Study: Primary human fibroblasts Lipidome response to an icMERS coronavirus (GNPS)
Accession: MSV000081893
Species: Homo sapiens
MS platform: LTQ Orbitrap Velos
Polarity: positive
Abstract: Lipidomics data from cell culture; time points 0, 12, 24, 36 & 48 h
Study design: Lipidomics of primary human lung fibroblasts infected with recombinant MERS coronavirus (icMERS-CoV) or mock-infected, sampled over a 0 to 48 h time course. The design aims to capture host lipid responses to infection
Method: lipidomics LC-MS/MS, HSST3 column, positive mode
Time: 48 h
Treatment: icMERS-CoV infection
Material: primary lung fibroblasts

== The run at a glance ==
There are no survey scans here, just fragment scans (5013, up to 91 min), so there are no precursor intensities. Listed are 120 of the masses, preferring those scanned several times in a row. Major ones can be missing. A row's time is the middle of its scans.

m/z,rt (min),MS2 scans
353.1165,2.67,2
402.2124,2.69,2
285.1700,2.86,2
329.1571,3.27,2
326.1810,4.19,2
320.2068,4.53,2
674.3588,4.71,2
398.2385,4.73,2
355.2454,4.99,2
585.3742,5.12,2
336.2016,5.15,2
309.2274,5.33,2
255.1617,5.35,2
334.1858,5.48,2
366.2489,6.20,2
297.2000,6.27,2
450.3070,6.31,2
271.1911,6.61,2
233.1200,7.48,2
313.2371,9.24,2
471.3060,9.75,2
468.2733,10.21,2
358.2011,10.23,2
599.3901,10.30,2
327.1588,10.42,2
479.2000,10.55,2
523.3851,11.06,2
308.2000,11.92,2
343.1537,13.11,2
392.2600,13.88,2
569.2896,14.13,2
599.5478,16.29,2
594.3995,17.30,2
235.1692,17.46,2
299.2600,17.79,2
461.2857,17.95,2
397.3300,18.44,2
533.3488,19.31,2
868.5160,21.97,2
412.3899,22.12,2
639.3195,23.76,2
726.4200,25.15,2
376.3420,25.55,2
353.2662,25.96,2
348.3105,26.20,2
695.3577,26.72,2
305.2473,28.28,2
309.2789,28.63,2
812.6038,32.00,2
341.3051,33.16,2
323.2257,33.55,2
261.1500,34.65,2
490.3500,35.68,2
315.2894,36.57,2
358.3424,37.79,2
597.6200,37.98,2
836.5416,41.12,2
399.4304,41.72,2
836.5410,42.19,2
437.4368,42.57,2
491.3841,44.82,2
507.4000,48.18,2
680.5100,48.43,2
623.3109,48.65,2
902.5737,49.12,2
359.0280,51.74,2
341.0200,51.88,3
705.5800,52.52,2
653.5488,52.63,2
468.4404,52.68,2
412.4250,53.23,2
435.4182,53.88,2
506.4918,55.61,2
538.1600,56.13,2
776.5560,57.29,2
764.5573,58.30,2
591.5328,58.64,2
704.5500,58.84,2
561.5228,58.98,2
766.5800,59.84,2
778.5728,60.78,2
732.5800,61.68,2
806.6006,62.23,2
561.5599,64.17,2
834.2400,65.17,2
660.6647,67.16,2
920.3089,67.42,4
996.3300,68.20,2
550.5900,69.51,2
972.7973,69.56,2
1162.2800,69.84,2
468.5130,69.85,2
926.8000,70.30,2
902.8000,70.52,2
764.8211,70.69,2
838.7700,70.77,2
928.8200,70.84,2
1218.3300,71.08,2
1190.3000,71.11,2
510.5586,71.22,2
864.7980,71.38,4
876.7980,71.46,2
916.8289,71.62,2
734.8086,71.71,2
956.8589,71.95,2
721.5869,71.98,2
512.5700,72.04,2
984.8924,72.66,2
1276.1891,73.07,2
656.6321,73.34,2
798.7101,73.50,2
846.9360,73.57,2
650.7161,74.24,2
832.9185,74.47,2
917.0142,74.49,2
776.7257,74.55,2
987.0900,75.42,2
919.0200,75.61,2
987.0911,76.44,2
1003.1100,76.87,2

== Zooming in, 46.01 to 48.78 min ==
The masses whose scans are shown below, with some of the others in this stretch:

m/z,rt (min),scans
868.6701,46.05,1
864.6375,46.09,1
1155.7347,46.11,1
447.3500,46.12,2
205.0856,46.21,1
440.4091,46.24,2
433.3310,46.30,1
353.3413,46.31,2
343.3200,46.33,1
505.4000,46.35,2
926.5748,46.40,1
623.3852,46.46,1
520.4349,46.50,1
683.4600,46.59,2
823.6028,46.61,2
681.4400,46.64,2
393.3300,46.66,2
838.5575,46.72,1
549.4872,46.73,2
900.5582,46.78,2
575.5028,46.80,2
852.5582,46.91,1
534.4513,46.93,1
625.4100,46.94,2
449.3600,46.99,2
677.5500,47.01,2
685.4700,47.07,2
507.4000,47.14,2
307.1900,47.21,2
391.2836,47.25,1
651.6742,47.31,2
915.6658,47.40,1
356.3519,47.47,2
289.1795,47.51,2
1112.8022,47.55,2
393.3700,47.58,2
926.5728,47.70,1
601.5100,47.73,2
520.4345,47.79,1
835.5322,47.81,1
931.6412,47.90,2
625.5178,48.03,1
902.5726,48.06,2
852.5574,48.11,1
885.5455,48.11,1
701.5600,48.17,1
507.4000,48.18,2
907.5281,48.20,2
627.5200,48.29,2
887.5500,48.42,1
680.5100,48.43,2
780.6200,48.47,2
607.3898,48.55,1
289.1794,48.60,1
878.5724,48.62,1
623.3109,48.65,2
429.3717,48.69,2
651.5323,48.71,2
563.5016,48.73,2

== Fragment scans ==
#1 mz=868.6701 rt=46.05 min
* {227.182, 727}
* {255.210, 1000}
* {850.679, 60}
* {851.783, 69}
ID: C46H94NO13+; most likely C46H90O13 as [M+NH4]+. No structure assigned. Class: Glycerolipids. A better scan would help confirm this.
Ranked candidates for C46H90O13 [M+NH4]+:
- CCCCCCCCCCCCCC(=O)OCCOCCOCCOCCOCCOCCOCCOCCOCCOCCOC(=O)CCCCCCCCCCC (in silico) (18%)
- none of these (82%)
Peaks:
- m/z 255.210 C19H27+

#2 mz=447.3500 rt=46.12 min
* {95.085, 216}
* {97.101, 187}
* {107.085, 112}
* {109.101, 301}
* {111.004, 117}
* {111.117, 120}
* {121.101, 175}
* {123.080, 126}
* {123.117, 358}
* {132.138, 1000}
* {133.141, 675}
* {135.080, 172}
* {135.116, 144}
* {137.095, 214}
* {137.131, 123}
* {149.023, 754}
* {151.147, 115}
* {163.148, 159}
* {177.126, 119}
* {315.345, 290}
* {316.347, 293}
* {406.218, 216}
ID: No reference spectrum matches. Formula: undetermined. Low-mass fragments fit 163.148 C12H19+, 135.116 C10H15+, 132.138 C7H18NO+, 123.117 C9H15+, 111.117 C8H15+, 109.101 C8H13+, 107.085 C8H11+, 97.101 C7H13+, 95.085 C7H11+.

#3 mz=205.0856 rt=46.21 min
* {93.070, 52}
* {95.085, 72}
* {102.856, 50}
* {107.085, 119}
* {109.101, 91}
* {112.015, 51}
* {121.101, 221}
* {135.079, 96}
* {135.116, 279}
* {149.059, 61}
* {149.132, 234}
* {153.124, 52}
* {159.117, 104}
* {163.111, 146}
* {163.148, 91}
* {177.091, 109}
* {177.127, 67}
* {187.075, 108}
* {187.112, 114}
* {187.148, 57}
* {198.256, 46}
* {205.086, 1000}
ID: The ion is C12H13O3+. A better scan would help confirm this.

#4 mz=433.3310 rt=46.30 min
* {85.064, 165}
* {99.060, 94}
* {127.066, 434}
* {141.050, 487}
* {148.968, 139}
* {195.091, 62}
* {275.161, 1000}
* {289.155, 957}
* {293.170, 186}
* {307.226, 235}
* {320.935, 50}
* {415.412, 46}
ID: Ion formula probably C27H45O4+. Some main peaks are unassigned, so the spectrum may be mixed.

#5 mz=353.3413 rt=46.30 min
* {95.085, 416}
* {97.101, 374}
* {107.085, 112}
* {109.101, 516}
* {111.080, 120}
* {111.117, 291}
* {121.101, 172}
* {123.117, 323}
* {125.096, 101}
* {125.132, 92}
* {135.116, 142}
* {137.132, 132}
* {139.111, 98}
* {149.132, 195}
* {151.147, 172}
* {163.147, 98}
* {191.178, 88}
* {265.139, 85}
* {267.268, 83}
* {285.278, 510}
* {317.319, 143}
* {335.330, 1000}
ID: C23H45O2+; most likely C23H44O2 as [M+H]+. No structure assigned.
Peaks:
- m/z 95.085 C7H11+
- m/z 97.101 C7H13+
- m/z 107.085 C8H11+
- m/z 109.101 C8H13+
- m/z 111.080 C7H11O+
- m/z 111.117 C8H15+
- m/z 121.101 C9H13+
- m/z 123.117 C9H15+
- m/z 125.096 C8H13O+
- m/z 125.132 C9H17+
- m/z 135.116 C10H15+
- m/z 137.132 C10H17+
- m/z 139.111 C9H15O+
- m/z 149.132 C11H17+
- m/z 151.147 C11H19+
- m/z 163.147 C12H19+
- m/z 191.178 C14H23+
- m/z 267.268 C18H35O+ (loss of C5H10O)
- m/z 285.278 C18H37O2+ (loss of C5H8)
- m/z 317.319 C23H41+ (loss of 2 H2O)
- m/z 335.330 C23H43O+ (loss of H2O)

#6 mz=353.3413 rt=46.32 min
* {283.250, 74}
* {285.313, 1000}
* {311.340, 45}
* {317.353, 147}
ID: C23H45O2+; most likely C23H44O2 as [M+H]+. No structure assigned. A better scan would help confirm this.
Peaks:
- m/z 285.313 C19H41O+ (loss of C4H4O)

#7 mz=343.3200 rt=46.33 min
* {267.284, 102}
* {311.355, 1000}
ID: Ion formula probably C21H43O3+. Some main peaks are unassigned, so the spectrum may be mixed.

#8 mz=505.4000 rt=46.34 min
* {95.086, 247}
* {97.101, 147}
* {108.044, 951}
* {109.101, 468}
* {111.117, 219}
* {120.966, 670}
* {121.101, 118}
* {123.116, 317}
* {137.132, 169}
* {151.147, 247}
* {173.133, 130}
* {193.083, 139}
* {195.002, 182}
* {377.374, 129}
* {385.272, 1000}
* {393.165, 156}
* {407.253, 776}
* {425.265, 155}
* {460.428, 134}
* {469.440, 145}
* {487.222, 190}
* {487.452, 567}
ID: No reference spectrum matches. Formula: undetermined. Low-mass fragments fit 173.133 C13H17+, 123.116 C9H15+, 121.101 C9H13+, 111.117 C8H15+, 109.101 C8H13+, 97.101 C7H13+, 95.086 C7H11+.

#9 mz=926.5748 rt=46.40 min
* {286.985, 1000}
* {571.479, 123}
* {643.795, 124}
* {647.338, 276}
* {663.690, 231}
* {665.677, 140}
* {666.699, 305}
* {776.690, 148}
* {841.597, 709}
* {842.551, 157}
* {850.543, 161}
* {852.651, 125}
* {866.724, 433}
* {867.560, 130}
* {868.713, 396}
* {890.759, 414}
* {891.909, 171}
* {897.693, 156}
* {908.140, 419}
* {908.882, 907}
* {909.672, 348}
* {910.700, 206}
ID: Ion formula probably C49H85NO13P+. This ion alone may not settle the call. Some main peaks are unassigned, so the spectrum may be mixed.

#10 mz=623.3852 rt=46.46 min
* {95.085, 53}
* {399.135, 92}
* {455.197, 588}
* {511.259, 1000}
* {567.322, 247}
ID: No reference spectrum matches. Formula candidates: C45H51O2+ 0.20. Losses from the precursor: C4H8 to 567.322. Low-mass fragments fit 95.085 C7H11+.

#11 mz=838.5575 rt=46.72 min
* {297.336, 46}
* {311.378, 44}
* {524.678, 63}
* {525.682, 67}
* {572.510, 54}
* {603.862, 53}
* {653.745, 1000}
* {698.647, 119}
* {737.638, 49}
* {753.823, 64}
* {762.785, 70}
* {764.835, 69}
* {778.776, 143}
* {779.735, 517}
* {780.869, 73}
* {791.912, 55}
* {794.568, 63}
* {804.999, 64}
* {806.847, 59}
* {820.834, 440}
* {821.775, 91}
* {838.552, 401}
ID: The ion is C46H81NO10P+. A better scan would help confirm this. Some main peaks are unassigned, so the spectrum may be mixed.

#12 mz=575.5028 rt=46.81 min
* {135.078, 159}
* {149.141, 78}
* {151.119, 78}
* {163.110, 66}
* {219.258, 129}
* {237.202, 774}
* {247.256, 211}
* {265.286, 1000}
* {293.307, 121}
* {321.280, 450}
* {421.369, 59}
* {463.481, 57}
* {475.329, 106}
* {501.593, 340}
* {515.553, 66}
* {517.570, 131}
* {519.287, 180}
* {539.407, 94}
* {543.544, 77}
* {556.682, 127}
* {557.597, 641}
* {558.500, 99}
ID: Ion formula probably C37H67O4+.

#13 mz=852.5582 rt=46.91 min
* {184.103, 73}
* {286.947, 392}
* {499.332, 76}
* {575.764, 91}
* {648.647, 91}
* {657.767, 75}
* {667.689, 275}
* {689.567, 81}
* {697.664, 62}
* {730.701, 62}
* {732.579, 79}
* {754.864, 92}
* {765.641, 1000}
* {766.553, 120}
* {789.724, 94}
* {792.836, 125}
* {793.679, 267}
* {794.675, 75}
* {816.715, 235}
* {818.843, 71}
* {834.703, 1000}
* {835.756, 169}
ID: Ion formula probably C43H83NO13P+. This ion alone may not settle the call. Some main peaks are unassigned, so the spectrum may be mixed.

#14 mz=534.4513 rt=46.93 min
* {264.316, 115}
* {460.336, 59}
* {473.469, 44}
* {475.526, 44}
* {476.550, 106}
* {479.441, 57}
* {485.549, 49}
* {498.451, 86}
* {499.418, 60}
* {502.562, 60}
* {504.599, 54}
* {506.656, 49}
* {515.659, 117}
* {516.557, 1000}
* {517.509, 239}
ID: Ion formula probably C33H60NO4+. A better scan would help confirm this.

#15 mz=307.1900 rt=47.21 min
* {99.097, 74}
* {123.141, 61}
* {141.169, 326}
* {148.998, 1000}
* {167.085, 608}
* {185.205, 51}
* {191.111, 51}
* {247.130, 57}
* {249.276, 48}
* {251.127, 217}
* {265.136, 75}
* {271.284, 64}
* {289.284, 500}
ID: The ion is C18H27O4+. A better scan would help confirm this.

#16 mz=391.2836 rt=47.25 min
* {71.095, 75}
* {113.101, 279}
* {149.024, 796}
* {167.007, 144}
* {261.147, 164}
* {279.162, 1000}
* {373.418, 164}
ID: C24H39O4+; most likely C24H38O4 as [M+H]+. No structure assigned. Some main peaks are unassigned, so the spectrum may be mixed.

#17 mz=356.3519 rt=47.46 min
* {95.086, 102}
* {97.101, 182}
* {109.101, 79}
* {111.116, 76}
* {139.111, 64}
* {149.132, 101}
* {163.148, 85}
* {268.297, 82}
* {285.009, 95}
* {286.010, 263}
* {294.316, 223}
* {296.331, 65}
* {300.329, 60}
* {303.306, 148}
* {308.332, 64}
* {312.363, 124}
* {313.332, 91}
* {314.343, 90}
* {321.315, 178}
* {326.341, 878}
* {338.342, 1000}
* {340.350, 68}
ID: C22H46NO2+; most likely C22H45NO2 as [M+H]+. No structure assigned.
Peaks:
- m/z 95.086 C7H11+
- m/z 97.101 C7H13+
- m/z 109.101 C8H13+
- m/z 111.116 C8H15+
- m/z 139.111 C9H15O+
- m/z 149.132 C11H17+
- m/z 163.148 C12H19+
- m/z 268.297 C18H38N+ (loss of C4H8O2)
- m/z 294.316 C20H40N+ (loss of C2H6O2)
- m/z 296.331 C20H42N+ (loss of C2H4O2)
- m/z 303.306 C22H39+ (loss of 2 H2O + NH3)
- m/z 308.332 C21H42N+ (loss of CH4O2)
- m/z 312.363 C21H46N+ (loss of CO2)
- m/z 314.343 C20H44NO+ (loss of C2H2O)
- m/z 321.315 C22H41O+ (loss of H2O + NH3)
- m/z 326.341 C21H44NO+ (loss of CH2O)
- m/z 338.342 C22H44NO+ (loss of H2O)

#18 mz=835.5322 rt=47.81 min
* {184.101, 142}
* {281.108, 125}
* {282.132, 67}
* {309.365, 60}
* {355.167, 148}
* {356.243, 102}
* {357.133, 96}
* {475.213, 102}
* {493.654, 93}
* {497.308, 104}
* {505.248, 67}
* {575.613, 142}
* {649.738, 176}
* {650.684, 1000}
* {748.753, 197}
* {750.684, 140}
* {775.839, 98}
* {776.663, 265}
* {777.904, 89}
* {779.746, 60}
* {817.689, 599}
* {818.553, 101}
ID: Ion formula probably C43H80O13P+. Some main peaks are unassigned, so the spectrum may be mixed.

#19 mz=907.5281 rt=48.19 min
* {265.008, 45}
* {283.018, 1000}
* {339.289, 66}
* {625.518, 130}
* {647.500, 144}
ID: C47H81NaO13P+; most likely C47H81O13P as [M+Na]+. No structure assigned. Class: Glycerophospholipids.
Peaks:
- m/z 265.008 C6H11NaO8P+

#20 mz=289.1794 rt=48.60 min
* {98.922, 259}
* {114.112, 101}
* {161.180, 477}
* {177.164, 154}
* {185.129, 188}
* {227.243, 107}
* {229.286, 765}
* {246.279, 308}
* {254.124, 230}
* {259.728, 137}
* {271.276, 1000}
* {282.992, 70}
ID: Ion formula probably C18H25O3+. A better scan would help confirm this. Some main peaks are unassigned, so the spectrum may be mixed.

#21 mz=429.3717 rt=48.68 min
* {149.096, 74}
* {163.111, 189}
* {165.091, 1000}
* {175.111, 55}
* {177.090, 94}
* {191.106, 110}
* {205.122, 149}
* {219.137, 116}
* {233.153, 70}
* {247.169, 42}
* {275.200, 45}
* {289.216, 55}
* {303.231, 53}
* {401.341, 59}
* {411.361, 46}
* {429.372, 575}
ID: The ion is C29H49O2+.
Peaks:
- m/z 149.096 C10H13O+
- m/z 163.111 C11H15O+
- m/z 165.091 C10H13O2+
- m/z 175.111 C12H15O+
- m/z 177.090 C11H13O2+
- m/z 191.106 C12H15O2+
- m/z 205.122 C13H17O2+
- m/z 219.137 C14H19O2+
- m/z 233.153 C15H21O2+
- m/z 247.169 C16H23O2+
- m/z 275.200 C18H27O2+
- m/z 289.216 C19H29O2+
- m/z 303.231 C20H31O2+
- m/z 401.341 C27H45O2+ (loss of C2H4)
- m/z 411.361 C29H47O+ (loss of H2O)
- m/z 429.372 C29H49O2+ precursor

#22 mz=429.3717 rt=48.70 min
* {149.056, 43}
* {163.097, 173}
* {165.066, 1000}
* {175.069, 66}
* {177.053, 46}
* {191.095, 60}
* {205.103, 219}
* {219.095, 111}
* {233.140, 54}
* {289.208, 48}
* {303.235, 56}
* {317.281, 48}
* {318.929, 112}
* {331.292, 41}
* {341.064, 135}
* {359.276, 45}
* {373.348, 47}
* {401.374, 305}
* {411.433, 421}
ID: The ion is C29H49O2+. A better scan would help confirm this. Some main peaks are unassigned, so the spectrum may be mixed.

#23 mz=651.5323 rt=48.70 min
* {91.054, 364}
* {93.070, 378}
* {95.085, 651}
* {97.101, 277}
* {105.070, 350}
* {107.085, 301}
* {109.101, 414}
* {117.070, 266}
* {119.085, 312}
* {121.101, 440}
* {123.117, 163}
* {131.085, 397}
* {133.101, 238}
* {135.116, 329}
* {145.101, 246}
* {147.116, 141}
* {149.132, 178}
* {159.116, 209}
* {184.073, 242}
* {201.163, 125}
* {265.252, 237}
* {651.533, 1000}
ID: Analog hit: DG 36:6 | [M+H-H2O]+ | delta +56.0626 | +C4H8. That gives C43H71O4+. The formula is firmer than the structure.
Peaks:
- m/z 91.054 C7H7+
- m/z 93.070 C7H9+
- m/z 95.085 C7H11+
- m/z 97.101 C7H13+
- m/z 105.070 C8H9+
- m/z 107.085 C8H11+
- m/z 109.101 C8H13+
- m/z 117.070 C9H9+
- m/z 119.085 C9H11+
- m/z 121.101 C9H13+
- m/z 123.117 C9H15+
- m/z 131.085 C10H11+
- m/z 133.101 C10H13+
- m/z 135.116 C10H15+
- m/z 145.101 C11H13+
- m/z 147.116 C11H15+
- m/z 149.132 C11H17+
- m/z 159.116 C12H15+
- m/z 201.163 C15H21+
- m/z 651.533 C43H71O4+ precursor

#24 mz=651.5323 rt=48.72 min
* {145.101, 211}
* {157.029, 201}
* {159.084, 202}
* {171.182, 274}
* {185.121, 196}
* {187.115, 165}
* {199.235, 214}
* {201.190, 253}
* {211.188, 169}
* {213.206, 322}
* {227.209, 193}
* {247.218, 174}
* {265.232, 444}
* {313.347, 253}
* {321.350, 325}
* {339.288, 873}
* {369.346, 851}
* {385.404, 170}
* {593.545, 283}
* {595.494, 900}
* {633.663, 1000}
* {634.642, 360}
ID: Ion formula probably C43H71O4+. A better scan would help confirm this.

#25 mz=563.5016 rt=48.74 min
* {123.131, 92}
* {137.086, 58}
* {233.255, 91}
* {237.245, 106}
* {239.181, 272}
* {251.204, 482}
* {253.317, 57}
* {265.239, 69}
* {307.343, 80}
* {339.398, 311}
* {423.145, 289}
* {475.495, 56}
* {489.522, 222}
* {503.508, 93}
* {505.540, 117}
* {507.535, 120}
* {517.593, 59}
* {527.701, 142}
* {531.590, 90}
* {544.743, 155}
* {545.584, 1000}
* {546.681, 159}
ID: The ion is C36H67O4+. A better scan would help confirm this.

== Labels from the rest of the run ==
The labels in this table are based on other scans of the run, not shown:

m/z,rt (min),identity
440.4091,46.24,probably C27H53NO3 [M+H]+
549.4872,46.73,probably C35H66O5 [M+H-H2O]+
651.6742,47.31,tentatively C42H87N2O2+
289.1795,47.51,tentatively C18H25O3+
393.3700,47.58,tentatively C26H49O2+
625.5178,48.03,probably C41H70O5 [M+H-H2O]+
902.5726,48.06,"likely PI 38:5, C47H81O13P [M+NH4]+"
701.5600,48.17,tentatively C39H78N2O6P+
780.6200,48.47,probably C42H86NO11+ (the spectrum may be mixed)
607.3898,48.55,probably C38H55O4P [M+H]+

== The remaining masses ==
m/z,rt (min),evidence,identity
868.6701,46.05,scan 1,probably C46H90O13 [M+NH4]+
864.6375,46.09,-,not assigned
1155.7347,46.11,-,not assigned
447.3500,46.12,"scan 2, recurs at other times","not assigned (perhaps background, or a peak's tail)"
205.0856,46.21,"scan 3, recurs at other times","probably C12H13O3+ (perhaps background, or a peak's tail)"
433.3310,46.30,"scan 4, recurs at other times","tentatively C27H45O4+ (the spectrum may be mixed) (perhaps background, or a peak's tail)"
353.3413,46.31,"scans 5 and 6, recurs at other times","probably C23H44O2 [M+H]+ (perhaps background, or a peak's tail)"
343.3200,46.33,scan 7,tentatively C21H43O3+ (the spectrum may be mixed)
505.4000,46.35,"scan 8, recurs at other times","not assigned (perhaps background, or a peak's tail)"
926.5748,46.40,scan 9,tentatively C49H85NO13P+ (the spectrum may be mixed)
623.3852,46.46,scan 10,not assigned
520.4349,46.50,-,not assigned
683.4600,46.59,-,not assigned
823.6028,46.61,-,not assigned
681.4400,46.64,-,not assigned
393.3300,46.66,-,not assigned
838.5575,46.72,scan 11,probably C46H81NO10P+ (the spectrum may be mixed)
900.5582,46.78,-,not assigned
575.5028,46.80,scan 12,tentatively C37H67O4+
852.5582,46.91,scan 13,tentatively C43H83NO13P+ (the spectrum may be mixed)
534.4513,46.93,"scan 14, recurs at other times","tentatively C33H60NO4+ (perhaps background, or a peak's tail)"
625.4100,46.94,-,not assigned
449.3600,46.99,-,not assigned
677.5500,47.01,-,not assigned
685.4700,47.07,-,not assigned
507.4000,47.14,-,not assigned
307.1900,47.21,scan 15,probably C18H27O4+
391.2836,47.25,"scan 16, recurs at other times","probably C24H38O4 [M+H]+ (the spectrum may be mixed) (perhaps background, or a peak's tail)"
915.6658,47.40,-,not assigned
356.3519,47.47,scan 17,probably C22H45NO2 [M+H]+
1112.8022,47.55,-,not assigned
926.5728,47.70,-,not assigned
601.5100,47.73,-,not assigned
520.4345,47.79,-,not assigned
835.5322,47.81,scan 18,tentatively C43H80O13P+ (the spectrum may be mixed)
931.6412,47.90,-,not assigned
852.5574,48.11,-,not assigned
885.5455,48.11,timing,probably [M+H]+ of the molecule that gives 907.5281 (C47H81O13P)
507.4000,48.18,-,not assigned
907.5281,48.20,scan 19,probably C47H81O13P [M+Na]+
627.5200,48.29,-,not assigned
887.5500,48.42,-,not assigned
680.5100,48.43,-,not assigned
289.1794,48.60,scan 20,tentatively C18H25O3+ (the spectrum may be mixed)
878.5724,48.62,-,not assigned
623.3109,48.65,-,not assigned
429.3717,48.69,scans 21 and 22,C29H49O2+
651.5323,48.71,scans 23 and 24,C43H71O4+
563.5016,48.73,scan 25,probably C36H67O4+

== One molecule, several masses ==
- At 48.20 min, 2 masses probably come from one molecule, C47H81O13P: 907.5281 [M+Na]+ and 885.5455 [M+H]+.